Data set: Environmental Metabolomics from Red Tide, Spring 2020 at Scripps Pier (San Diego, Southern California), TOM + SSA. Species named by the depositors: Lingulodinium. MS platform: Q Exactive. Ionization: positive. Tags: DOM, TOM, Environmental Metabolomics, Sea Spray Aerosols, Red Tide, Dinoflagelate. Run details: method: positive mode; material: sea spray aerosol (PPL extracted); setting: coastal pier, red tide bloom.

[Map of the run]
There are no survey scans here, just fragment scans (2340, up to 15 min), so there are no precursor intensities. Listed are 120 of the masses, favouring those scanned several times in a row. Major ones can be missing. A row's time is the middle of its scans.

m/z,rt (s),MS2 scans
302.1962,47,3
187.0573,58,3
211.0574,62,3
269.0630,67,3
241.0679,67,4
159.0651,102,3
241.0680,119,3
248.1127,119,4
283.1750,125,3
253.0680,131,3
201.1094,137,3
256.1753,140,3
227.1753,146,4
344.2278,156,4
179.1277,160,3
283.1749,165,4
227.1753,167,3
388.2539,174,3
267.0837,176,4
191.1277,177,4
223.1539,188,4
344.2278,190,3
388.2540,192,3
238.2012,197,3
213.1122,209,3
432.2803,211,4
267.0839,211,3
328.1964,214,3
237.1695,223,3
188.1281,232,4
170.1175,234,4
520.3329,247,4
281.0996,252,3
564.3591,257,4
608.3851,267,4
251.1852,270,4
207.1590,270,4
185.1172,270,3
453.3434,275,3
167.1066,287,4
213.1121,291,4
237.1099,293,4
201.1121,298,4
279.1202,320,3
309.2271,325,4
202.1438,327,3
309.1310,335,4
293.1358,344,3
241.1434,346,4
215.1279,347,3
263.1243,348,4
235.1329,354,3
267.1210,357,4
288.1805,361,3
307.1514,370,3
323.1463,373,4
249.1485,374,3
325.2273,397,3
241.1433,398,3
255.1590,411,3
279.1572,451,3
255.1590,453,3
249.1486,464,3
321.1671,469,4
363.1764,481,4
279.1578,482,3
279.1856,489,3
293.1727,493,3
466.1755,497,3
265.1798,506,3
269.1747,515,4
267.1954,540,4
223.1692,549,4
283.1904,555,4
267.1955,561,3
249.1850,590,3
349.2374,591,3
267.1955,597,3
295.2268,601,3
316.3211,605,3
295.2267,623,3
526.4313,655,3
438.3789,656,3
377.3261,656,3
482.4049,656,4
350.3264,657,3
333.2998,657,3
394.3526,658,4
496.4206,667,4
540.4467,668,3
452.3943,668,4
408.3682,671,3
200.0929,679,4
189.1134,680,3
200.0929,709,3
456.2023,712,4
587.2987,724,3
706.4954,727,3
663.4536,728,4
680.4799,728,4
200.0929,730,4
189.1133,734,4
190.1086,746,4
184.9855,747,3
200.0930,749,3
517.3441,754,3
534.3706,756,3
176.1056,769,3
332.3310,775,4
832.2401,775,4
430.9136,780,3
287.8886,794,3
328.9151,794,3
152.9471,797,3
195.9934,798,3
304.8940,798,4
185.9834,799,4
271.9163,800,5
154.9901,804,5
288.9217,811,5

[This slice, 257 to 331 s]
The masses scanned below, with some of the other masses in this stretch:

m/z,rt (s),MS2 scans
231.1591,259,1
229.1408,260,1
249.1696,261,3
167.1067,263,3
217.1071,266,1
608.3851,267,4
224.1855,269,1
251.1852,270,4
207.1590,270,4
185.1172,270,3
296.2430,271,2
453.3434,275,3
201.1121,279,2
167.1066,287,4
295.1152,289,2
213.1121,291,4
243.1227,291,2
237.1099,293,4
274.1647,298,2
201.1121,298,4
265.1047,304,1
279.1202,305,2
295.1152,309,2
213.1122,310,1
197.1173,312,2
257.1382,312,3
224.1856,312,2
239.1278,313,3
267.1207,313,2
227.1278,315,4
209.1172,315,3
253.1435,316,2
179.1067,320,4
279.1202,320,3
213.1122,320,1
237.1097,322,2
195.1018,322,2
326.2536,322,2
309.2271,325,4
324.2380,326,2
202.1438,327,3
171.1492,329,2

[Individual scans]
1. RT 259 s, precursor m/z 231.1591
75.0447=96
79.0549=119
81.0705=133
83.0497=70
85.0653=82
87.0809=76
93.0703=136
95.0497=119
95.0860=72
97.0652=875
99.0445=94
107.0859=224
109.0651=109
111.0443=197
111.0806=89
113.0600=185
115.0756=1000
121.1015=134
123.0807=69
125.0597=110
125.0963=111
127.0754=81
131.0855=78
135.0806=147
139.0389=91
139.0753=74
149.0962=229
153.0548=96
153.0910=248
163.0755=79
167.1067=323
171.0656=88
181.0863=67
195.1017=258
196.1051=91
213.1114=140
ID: Likely formula C12H22O4 ([M+H]+, ion C12H23O4+).
Assigned peaks:
- 167.1067 = C10H15O2+
- 153.0910 = C9H13O2+
- 149.0962 = C10H13O+
- 131.0855 = C10H11+
- 127.0754 = C7H11O2+
- 125.0963 = C8H13O+
- 125.0597 = C7H9O2+
- 115.0756 = C6H11O2+
- 113.0600 = C6H9O2+
- 111.0806 = C7H11O+
- 111.0443 = C6H7O2+
- 109.0651 = C7H9O+
- 107.0859 = C8H11+
- 99.0445 = C5H7O2+
- 97.0652 = C6H9O+
- 95.0860 = C7H11+
- 95.0497 = C6H7O+
- 93.0703 = C7H9+
- 87.0809 = C5H11O+
- 85.0653 = C5H9O+
- 83.0497 = C5H7O+
- 81.0705 = C6H9+
- 79.0549 = C6H7+
- 75.0447 = C3H7O2+

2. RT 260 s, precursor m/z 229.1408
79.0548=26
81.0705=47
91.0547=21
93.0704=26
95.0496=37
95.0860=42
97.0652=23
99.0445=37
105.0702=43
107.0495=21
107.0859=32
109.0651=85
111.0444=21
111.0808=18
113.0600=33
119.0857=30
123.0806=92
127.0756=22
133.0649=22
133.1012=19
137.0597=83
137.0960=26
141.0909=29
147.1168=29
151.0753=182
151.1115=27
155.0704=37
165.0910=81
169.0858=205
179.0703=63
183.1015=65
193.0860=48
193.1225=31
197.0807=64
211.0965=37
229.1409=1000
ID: Composition C10H22NaO4+; not identified further. This ion alone may not settle the call.

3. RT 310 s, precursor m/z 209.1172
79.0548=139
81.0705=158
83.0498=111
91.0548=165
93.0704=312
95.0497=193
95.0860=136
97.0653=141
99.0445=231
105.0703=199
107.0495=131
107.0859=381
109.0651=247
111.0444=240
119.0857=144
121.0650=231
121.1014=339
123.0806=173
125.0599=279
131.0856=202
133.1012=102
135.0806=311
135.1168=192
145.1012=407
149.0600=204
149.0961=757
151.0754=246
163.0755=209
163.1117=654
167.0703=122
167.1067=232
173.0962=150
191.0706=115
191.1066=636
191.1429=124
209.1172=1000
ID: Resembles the [M+H-H2O]+ spectrum of 5-(6-Methyl-6-hydroxyheptyl)furan-2(5H)-one (CC(C)(O)CCCCCC1C=CC(=O)O1, m/z 195.1380); the precursor differs by +O -H2. That gives C12H17O3+. Treat the relationship as a lead only.
Assigned peaks:
- 209.1172 = precursor
- 191.1066 = C12H15O2+
- 173.0962 = C12H13O+
- 167.0703 = C9H11O3+
- 163.1117 = C11H15O+
- 163.0755 = C10H11O2+
- 149.0961 = C10H13O+
- 149.0600 = C9H9O2+
- 135.1168 = C10H15+
- 131.0856 = C10H11+
- 125.0599 = C7H9O2+
- 121.0650 = C8H9O+
- 119.0857 = C9H11+
- 111.0444 = C6H7O2+
- 109.0651 = C7H9O+
- 107.0859 = C8H11+
- 107.0495 = C7H7O+
- 105.0703 = C8H9+
- 99.0445 = C5H7O2+
- 97.0653 = C6H9O+
- 95.0860 = C7H11+
- 95.0497 = C6H7O+
- 93.0704 = C7H9+
- 83.0498 = C5H7O+
- 81.0705 = C6H9+
- 79.0548 = C6H7+

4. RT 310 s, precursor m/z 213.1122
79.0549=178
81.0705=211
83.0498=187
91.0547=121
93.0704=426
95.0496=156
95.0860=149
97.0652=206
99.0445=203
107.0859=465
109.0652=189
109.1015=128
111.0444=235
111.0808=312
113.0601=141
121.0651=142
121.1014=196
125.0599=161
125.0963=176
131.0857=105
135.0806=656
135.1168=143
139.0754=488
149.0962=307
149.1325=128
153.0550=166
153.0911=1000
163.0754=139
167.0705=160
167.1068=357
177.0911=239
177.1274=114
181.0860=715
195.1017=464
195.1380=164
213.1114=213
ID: Composition C11H17O4+; not identified further.
Assigned peaks:
- 213.1114 = precursor
- 195.1017 = C11H15O3+
- 181.0860 = C10H13O3+
- 177.0911 = C11H13O2+
- 167.1068 = C10H15O2+
- 167.0705 = C9H11O3+
- 163.0754 = C10H11O2+
- 153.0911 = C9H13O2+
- 153.0550 = C8H9O3+
- 149.0962 = C10H13O+
- 139.0754 = C8H11O2+
- 135.1168 = C10H15+
- 131.0857 = C10H11+
- 125.0963 = C8H13O+
- 125.0599 = C7H9O2+
- 121.0651 = C8H9O+
- 113.0601 = C6H9O2+
- 111.0808 = C7H11O+
- 111.0444 = C6H7O2+
- 109.1015 = C8H13+
- 109.0652 = C7H9O+
- 107.0859 = C8H11+
- 99.0445 = C5H7O2+
- 97.0652 = C6H9O+
- 95.0860 = C7H11+
- 95.0496 = C6H7O+
- 93.0704 = C7H9+
- 91.0547 = C7H7+
- 83.0498 = C5H7O+
- 81.0705 = C6H9+
- 79.0549 = C6H7+

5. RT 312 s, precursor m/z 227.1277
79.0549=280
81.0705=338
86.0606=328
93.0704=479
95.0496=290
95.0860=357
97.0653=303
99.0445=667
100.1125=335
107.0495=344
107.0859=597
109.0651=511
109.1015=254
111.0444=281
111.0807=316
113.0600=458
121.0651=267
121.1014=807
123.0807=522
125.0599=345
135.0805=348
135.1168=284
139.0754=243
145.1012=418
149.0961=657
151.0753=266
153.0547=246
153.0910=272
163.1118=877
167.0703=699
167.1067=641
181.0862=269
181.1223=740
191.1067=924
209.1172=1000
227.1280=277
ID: Likely formula C12H18O4 ([M+H]+, ion C12H19O4+).
Assigned peaks:
- 227.1280 = precursor
- 209.1172 = C12H17O3+
- 191.1067 = C12H15O2+
- 181.1223 = C11H17O2+
- 181.0862 = C10H13O3+
- 167.1067 = C10H15O2+
- 167.0703 = C9H11O3+
- 163.1118 = C11H15O+
- 153.0910 = C9H13O2+
- 153.0547 = C8H9O3+
- 151.0753 = C9H11O2+
- 149.0961 = C10H13O+
- 145.1012 = C11H13+
- 139.0754 = C8H11O2+
- 135.1168 = C10H15+
- 125.0599 = C7H9O2+
- 121.0651 = C8H9O+
- 113.0600 = C6H9O2+
- 111.0807 = C7H11O+
- 111.0444 = C6H7O2+
- 109.1015 = C8H13+
- 109.0651 = C7H9O+
- 107.0859 = C8H11+
- 107.0495 = C7H7O+
- 99.0445 = C5H7O2+
- 97.0653 = C6H9O+
- 95.0860 = C7H11+
- 95.0496 = C6H7O+
- 93.0704 = C7H9+
- 81.0705 = C6H9+
- 79.0549 = C6H7+

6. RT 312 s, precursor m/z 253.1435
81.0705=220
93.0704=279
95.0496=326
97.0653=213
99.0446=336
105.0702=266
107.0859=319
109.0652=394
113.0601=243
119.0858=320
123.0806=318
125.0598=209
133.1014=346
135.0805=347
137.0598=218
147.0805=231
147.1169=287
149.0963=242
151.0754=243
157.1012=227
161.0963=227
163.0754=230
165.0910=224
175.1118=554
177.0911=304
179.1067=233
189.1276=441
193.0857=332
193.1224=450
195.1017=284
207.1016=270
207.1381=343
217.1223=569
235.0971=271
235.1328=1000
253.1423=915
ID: Level 3: related to the [M+H-H2O]+ ion of artemisinin, CC1CCC2C(C)C(=O)OC3OC4(C)CCC1C32OO4, with -C (-12.0000 Da). Ion formula C14H21O4+. The formula is firmer than the structure.
Assigned peaks:
- 253.1423 = precursor
- 235.1328 = C14H19O3+
- 217.1223 = C14H17O2+
- 207.1381 = C13H19O2+
- 207.1016 = C12H15O3+
- 195.1017 = C11H15O3+
- 193.1224 = C12H17O2+
- 189.1276 = C13H17O+
- 179.1067 = C11H15O2+
- 177.0911 = C11H13O2+
- 175.1118 = C12H15O+
- 165.0910 = C10H13O2+
- 161.0963 = C11H13O+
- 151.0754 = C9H11O2+
- 149.0963 = C10H13O+
- 147.1169 = C11H15+
- 147.0805 = C10H11O+
- 119.0858 = C9H11+
- 109.0652 = C7H9O+
- 107.0859 = C8H11+
- 105.0702 = C8H9+
- 97.0653 = C6H9O+
- 95.0496 = C6H7O+
- 93.0704 = C7H9+
- 81.0705 = C6H9+

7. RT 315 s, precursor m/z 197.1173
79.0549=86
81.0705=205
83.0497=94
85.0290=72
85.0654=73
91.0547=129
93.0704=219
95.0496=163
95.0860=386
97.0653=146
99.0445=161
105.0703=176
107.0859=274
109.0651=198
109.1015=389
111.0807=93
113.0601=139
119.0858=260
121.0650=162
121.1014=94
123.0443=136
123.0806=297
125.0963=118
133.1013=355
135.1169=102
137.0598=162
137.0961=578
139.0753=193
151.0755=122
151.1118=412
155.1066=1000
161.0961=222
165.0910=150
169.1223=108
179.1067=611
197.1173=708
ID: Composition C11H17O3+; not identified further.
Assigned peaks:
- 197.1173 = precursor
- 179.1067 = C11H15O2+
- 169.1223 = C10H17O2+
- 165.0910 = C10H13O2+
- 161.0961 = C11H13O+
- 155.1066 = C9H15O2+
- 151.1118 = C10H15O+
- 151.0755 = C9H11O2+
- 139.0753 = C8H11O2+
- 137.0598 = C8H9O2+
- 135.1169 = C10H15+
- 125.0963 = C8H13O+
- 123.0443 = C7H7O2+
- 121.0650 = C8H9O+
- 119.0858 = C9H11+
- 113.0601 = C6H9O2+
- 111.0807 = C7H11O+
- 109.1015 = C8H13+
- 109.0651 = C7H9O+
- 107.0859 = C8H11+
- 105.0703 = C8H9+
- 99.0445 = C5H7O2+
- 97.0653 = C6H9O+
- 95.0860 = C7H11+
- 95.0496 = C6H7O+
- 93.0704 = C7H9+
- 91.0547 = C7H7+
- 85.0654 = C5H9O+
- 85.0290 = C4H5O2+
- 83.0497 = C5H7O+
- 81.0705 = C6H9+
- 79.0549 = C6H7+

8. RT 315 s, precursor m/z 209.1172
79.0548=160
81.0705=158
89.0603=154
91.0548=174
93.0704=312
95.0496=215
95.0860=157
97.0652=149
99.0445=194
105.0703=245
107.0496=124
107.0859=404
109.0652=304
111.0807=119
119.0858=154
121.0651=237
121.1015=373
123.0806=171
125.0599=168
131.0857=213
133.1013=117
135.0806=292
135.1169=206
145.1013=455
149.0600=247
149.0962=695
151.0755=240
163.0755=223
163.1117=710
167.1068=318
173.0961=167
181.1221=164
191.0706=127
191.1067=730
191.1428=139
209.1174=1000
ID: Composition C12H17O3+; not identified further.
Assigned peaks:
- 209.1174 = precursor
- 191.1067 = C12H15O2+
- 181.1221 = C11H17O2+
- 173.0961 = C12H13O+
- 167.1068 = C10H15O2+
- 163.1117 = C11H15O+
- 163.0755 = C10H11O2+
- 151.0755 = C9H11O2+
- 149.0962 = C10H13O+
- 149.0600 = C9H9O2+
- 145.1013 = C11H13+
- 135.1169 = C10H15+
- 131.0857 = C10H11+
- 125.0599 = C7H9O2+
- 121.0651 = C8H9O+
- 119.0858 = C9H11+
- 111.0807 = C7H11O+
- 109.0652 = C7H9O+
- 107.0859 = C8H11+
- 107.0496 = C7H7O+
- 105.0703 = C8H9+
- 99.0445 = C5H7O2+
- 97.0652 = C6H9O+
- 95.0860 = C7H11+
- 95.0496 = C6H7O+
- 93.0704 = C7H9+
- 91.0548 = C7H7+
- 81.0705 = C6H9+
- 79.0548 = C6H7+

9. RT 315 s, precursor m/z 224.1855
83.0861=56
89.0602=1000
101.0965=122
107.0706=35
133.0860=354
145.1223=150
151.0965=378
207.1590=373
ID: C10H22O4, seen as [M+NH4]+; assigned to Triethylene glycol monobutyl ether, CCCCOCCOCCOCCO. Likely class: Organooxygen compounds.
Assigned peaks:
- 207.1590 = C10H23O4+
- 151.0965 = C6H15O4+
- 145.1223 = C8H17O2+
- 101.0965 = C6H13O+
- 89.0602 = C4H9O2+
- 83.0861 = C6H11+
Structure candidates for C10H22O4 [M+NH4]+, most likely first:
- Triethylene glycol monobutyl ether, CCCCOCCOCCOCCO (0.96)
- other (0.04)

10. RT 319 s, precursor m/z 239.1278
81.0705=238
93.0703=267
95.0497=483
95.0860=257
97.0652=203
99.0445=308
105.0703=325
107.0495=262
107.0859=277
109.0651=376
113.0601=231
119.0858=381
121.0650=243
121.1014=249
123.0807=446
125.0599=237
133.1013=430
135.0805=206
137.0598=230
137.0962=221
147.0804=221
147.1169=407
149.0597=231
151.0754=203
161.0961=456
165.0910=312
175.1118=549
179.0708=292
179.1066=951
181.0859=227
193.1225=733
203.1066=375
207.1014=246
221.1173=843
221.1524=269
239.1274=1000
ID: Level 3: related to the [M+H-H2O]+ ion of artemisinin, CC1CCC2C(C)C(=O)OC3OC4(C)CCC1C32OO4, with -C2H2 (-26.0157 Da). Ion formula C13H19O4+. The formula is firmer than the structure.
Assigned peaks:
- 239.1274 = precursor
- 221.1173 = C13H17O3+
- 207.1014 = C12H15O3+
- 203.1066 = C13H15O2+
- 193.1225 = C12H17O2+
- 181.0859 = C10H13O3+
- 179.1066 = C11H15O2+
- 175.1118 = C12H15O+
- 165.0910 = C10H13O2+
- 161.0961 = C11H13O+
- 151.0754 = C9H11O2+
- 147.1169 = C11H15+
- 147.0804 = C10H11O+
- 125.0599 = C7H9O2+
- 121.0650 = C8H9O+
- 119.0858 = C9H11+
- 109.0651 = C7H9O+
- 107.0859 = C8H11+
- 105.0703 = C8H9+
- 99.0445 = C5H7O2+
- 97.0652 = C6H9O+
- 95.0860 = C7H11+
- 95.0497 = C6H7O+
- 93.0703 = C7H9+
- 81.0705 = C6H9+

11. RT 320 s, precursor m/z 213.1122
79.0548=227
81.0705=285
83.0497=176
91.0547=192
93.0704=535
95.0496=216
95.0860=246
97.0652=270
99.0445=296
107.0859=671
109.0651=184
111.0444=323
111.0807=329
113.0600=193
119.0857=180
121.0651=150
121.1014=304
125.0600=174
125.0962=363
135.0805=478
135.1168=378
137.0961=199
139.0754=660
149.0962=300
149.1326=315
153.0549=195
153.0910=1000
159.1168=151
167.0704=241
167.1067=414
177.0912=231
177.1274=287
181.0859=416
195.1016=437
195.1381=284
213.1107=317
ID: Likely formula C11H16O4 ([M+H]+, ion C11H17O4+).
Assigned peaks:
- 213.1107 = precursor
- 195.1016 = C11H15O3+
- 181.0859 = C10H13O3+
- 177.0912 = C11H13O2+
- 167.1067 = C10H15O2+
- 167.0704 = C9H11O3+
- 153.0910 = C9H13O2+
- 153.0549 = C8H9O3+
- 149.0962 = C10H13O+
- 139.0754 = C8H11O2+
- 135.1168 = C10H15+
- 125.0962 = C8H13O+
- 125.0600 = C7H9O2+
- 121.0651 = C8H9O+
- 119.0857 = C9H11+
- 113.0600 = C6H9O2+
- 111.0807 = C7H11O+
- 111.0444 = C6H7O2+
- 109.0651 = C7H9O+
- 107.0859 = C8H11+
- 99.0445 = C5H7O2+
- 97.0652 = C6H9O+
- 95.0860 = C7H11+
- 95.0496 = C6H7O+
- 93.0704 = C7H9+
- 91.0547 = C7H7+
- 83.0497 = C5H7O+
- 81.0705 = C6H9+
- 79.0548 = C6H7+

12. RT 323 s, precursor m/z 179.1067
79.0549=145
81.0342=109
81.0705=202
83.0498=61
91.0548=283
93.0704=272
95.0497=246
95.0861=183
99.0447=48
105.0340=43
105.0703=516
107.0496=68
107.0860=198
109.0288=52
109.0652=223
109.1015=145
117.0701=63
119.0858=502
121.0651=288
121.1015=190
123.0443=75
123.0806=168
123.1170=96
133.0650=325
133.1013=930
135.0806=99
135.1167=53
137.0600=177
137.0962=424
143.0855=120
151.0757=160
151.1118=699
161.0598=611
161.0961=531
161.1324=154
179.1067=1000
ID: Composition C11H15O2+; not identified further.
Assigned peaks:
- 179.1067 = precursor
- 161.0961 = C11H13O+
- 151.1118 = C10H15O+
- 151.0757 = C9H11O2+
- 143.0855 = C11H11+
- 137.0600 = C8H9O2+
- 135.1167 = C10H15+
- 133.0650 = C9H9O+
- 123.1170 = C9H15+
- 123.0443 = C7H7O2+
- 121.0651 = C8H9O+
- 119.0858 = C9H11+
- 117.0701 = C9H9+
- 109.1015 = C8H13+
- 109.0652 = C7H9O+
- 109.0288 = C6H5O2+
- 107.0860 = C8H11+
- 107.0496 = C7H7O+
- 105.0703 = C8H9+
- 105.0340 = C7H5O+
- 99.0447 = C5H7O2+
- 95.0861 = C7H11+
- 95.0497 = C6H7O+
- 93.0704 = C7H9+
- 91.0548 = C7H7+
- 83.0498 = C5H7O+
- 81.0705 = C6H9+
- 81.0342 = C5H5O+
- 79.0549 = C6H7+

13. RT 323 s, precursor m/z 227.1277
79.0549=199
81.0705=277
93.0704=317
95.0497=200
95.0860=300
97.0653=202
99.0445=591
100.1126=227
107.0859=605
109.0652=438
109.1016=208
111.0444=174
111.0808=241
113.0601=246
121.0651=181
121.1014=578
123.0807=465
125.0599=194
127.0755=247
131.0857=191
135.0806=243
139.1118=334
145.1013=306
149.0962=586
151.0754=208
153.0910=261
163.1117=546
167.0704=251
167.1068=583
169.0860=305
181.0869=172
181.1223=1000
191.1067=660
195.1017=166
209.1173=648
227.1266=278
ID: Likely formula C12H18O4 ([M+H]+, ion C12H19O4+).
Assigned peaks:
- 227.1266 = precursor
- 209.1173 = C12H17O3+
- 195.1017 = C11H15O3+
- 191.1067 = C12H15O2+
- 181.1223 = C11H17O2+
- 181.0869 = C10H13O3+
- 169.0860 = C9H13O3+
- 167.1068 = C10H15O2+
- 167.0704 = C9H11O3+
- 163.1117 = C11H15O+
- 153.0910 = C9H13O2+
- 151.0754 = C9H11O2+
- 149.0962 = C10H13O+
- 145.1013 = C11H13+
- 139.1118 = C9H15O+
- 131.0857 = C10H11+
- 127.0755 = C7H11O2+
- 125.0599 = C7H9O2+
- 121.0651 = C8H9O+
- 113.0601 = C6H9O2+
- 111.0808 = C7H11O+
- 111.0444 = C6H7O2+
- 109.1016 = C8H13+
- 109.0652 = C7H9O+
- 107.0859 = C8H11+
- 99.0445 = C5H7O2+
- 97.0653 = C6H9O+
- 95.0860 = C7H11+
- 95.0497 = C6H7O+
- 93.0704 = C7H9+
- 81.0705 = C6H9+
- 79.0549 = C6H7+

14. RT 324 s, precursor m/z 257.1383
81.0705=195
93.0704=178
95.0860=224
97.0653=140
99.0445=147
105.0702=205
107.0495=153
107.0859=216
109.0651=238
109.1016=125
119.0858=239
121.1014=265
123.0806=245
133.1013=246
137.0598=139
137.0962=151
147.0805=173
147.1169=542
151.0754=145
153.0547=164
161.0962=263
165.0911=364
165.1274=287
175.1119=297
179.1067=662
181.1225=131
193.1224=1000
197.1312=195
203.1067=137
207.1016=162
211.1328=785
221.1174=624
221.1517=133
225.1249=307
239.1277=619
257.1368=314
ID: Likely formula C13H20O5 ([M+H]+, ion C13H21O5+).
Assigned peaks:
- 257.1368 = precursor
- 239.1277 = C13H19O4+
- 221.1174 = C13H17O3+
- 211.1328 = C12H19O3+
- 207.1016 = C12H15O3+
- 203.1067 = C13H15O2+
- 193.1224 = C12H17O2+
- 181.1225 = C11H17O2+
- 179.1067 = C11H15O2+
- 175.1119 = C12H15O+
- 165.1274 = C11H17O+
- 165.0911 = C10H13O2+
- 161.0962 = C11H13O+
- 153.0547 = C8H9O3+
- 151.0754 = C9H11O2+
- 147.1169 = C11H15+
- 147.0805 = C10H11O+
- 137.0598 = C8H9O2+
- 119.0858 = C9H11+
- 109.1016 = C8H13+
- 109.0651 = C7H9O+
- 107.0859 = C8H11+
- 107.0495 = C7H7O+
- 105.0702 = C8H9+
- 99.0445 = C5H7O2+
- 97.0653 = C6H9O+
- 95.0860 = C7H11+
- 93.0704 = C7H9+
- 81.0705 = C6H9+

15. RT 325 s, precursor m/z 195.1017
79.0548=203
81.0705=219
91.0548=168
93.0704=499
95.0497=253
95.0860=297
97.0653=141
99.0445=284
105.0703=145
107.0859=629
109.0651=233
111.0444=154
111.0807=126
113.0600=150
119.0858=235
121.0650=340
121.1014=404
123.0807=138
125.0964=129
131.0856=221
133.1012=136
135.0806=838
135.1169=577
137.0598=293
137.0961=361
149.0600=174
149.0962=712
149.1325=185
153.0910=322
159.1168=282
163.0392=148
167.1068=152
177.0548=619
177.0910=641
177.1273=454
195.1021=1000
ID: Composition C11H15O3+; not identified further.
Assigned peaks:
- 195.1021 = precursor
- 177.0910 = C11H13O2+
- 167.1068 = C10H15O2+
- 153.0910 = C9H13O2+
- 149.0962 = C10H13O+
- 149.0600 = C9H9O2+
- 137.0598 = C8H9O2+
- 131.0856 = C10H11+
- 125.0964 = C8H13O+
- 121.0650 = C8H9O+
- 119.0858 = C9H11+
- 113.0600 = C6H9O2+
- 111.0807 = C7H11O+
- 111.0444 = C6H7O2+
- 109.0651 = C7H9O+
- 107.0859 = C8H11+
- 105.0703 = C8H9+
- 99.0445 = C5H7O2+
- 97.0653 = C6H9O+
- 95.0860 = C7H11+
- 95.0497 = C6H7O+
- 93.0704 = C7H9+
- 91.0548 = C7H7+
- 81.0705 = C6H9+
- 79.0548 = C6H7+

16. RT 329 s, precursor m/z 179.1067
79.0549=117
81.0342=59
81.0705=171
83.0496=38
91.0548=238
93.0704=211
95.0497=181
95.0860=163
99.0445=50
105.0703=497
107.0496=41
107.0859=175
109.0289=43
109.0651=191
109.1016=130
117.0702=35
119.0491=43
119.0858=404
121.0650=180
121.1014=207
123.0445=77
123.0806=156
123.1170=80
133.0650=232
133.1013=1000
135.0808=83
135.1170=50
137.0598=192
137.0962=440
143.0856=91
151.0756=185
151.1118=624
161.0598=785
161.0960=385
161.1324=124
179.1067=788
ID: Composition C11H15O2+; not identified further.
Assigned peaks:
- 179.1067 = precursor
- 161.0960 = C11H13O+
- 151.1118 = C10H15O+
- 151.0756 = C9H11O2+
- 143.0856 = C11H11+
- 137.0598 = C8H9O2+
- 135.1170 = C10H15+
- 133.0650 = C9H9O+
- 123.1170 = C9H15+
- 123.0445 = C7H7O2+
- 121.0650 = C8H9O+
- 119.0858 = C9H11+
- 119.0491 = C8H7O+
- 109.1016 = C8H13+
- 109.0651 = C7H9O+
- 109.0289 = C6H5O2+
- 107.0859 = C8H11+
- 107.0496 = C7H7O+
- 105.0703 = C8H9+
- 99.0445 = C5H7O2+
- 95.0860 = C7H11+
- 95.0497 = C6H7O+
- 93.0704 = C7H9+
- 91.0548 = C7H7+
- 81.0705 = C6H9+
- 81.0342 = C5H5O+
- 79.0549 = C6H7+

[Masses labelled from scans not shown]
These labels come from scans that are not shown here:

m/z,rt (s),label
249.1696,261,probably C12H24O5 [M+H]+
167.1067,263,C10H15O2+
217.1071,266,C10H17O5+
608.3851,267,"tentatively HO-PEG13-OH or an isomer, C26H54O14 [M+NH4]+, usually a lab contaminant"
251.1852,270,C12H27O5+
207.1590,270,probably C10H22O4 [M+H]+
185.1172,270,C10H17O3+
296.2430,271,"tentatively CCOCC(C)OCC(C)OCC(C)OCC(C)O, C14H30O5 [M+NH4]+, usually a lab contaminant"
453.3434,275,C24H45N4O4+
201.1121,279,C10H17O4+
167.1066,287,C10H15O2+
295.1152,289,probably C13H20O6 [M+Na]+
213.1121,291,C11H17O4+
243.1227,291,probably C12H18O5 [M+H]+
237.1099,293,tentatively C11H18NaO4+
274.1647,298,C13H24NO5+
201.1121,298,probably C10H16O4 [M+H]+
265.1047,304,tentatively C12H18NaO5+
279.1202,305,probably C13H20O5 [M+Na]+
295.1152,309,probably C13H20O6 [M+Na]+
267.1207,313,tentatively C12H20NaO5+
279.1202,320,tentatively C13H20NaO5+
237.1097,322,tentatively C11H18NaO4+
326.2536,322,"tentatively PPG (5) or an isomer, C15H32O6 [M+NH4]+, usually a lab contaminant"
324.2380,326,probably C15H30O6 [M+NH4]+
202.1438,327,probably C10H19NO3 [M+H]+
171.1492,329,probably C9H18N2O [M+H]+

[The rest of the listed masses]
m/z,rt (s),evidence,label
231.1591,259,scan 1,probably C12H22O4 [M+H]+
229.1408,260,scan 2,probably C10H22NaO4+
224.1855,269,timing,probably [M+NH4]+ of the molecule that gives 207.1590 (C10H22O4)
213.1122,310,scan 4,C11H17O4+
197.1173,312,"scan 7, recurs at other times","C11H17O3+ (perhaps background, or a peak's tail)"
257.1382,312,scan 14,probably C13H20O5 [M+H]+
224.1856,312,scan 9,"Triethylene glycol monobutyl ether, C10H22O4 [M+NH4]+, usually a lab contaminant"
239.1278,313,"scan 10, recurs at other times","C13H19O4+ (perhaps background, or a peak's tail)"
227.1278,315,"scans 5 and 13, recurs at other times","probably C12H18O4 [M+H]+ (perhaps background, or a peak's tail)"
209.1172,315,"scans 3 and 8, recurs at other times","C12H17O3+ (perhaps background, or a peak's tail)"
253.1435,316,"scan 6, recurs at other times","C14H21O4+ (perhaps background, or a peak's tail)"
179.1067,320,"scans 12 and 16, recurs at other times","C11H15O2+ (perhaps background, or a peak's tail)"
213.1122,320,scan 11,probably C11H16O4 [M+H]+
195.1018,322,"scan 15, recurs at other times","C11H15O3+ (perhaps background, or a peak's tail)"
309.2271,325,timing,"probably [M+H]+ of the molecule that gives 326.2536 (tentatively PPG (5) or an isomer), usually a lab contaminant"

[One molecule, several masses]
- At 270 s, 2 masses probably come from one molecule, C10H22O4: 207.1590 [M+H]+ and 224.1855 [M+NH4]+.
- At 322 s, 2 masses probably come from one molecule, tentatively PPG (5) or an isomer (C15H32O6), usually a lab contaminant: 326.2536 [M+NH4]+ and 309.2271 [M+H]+.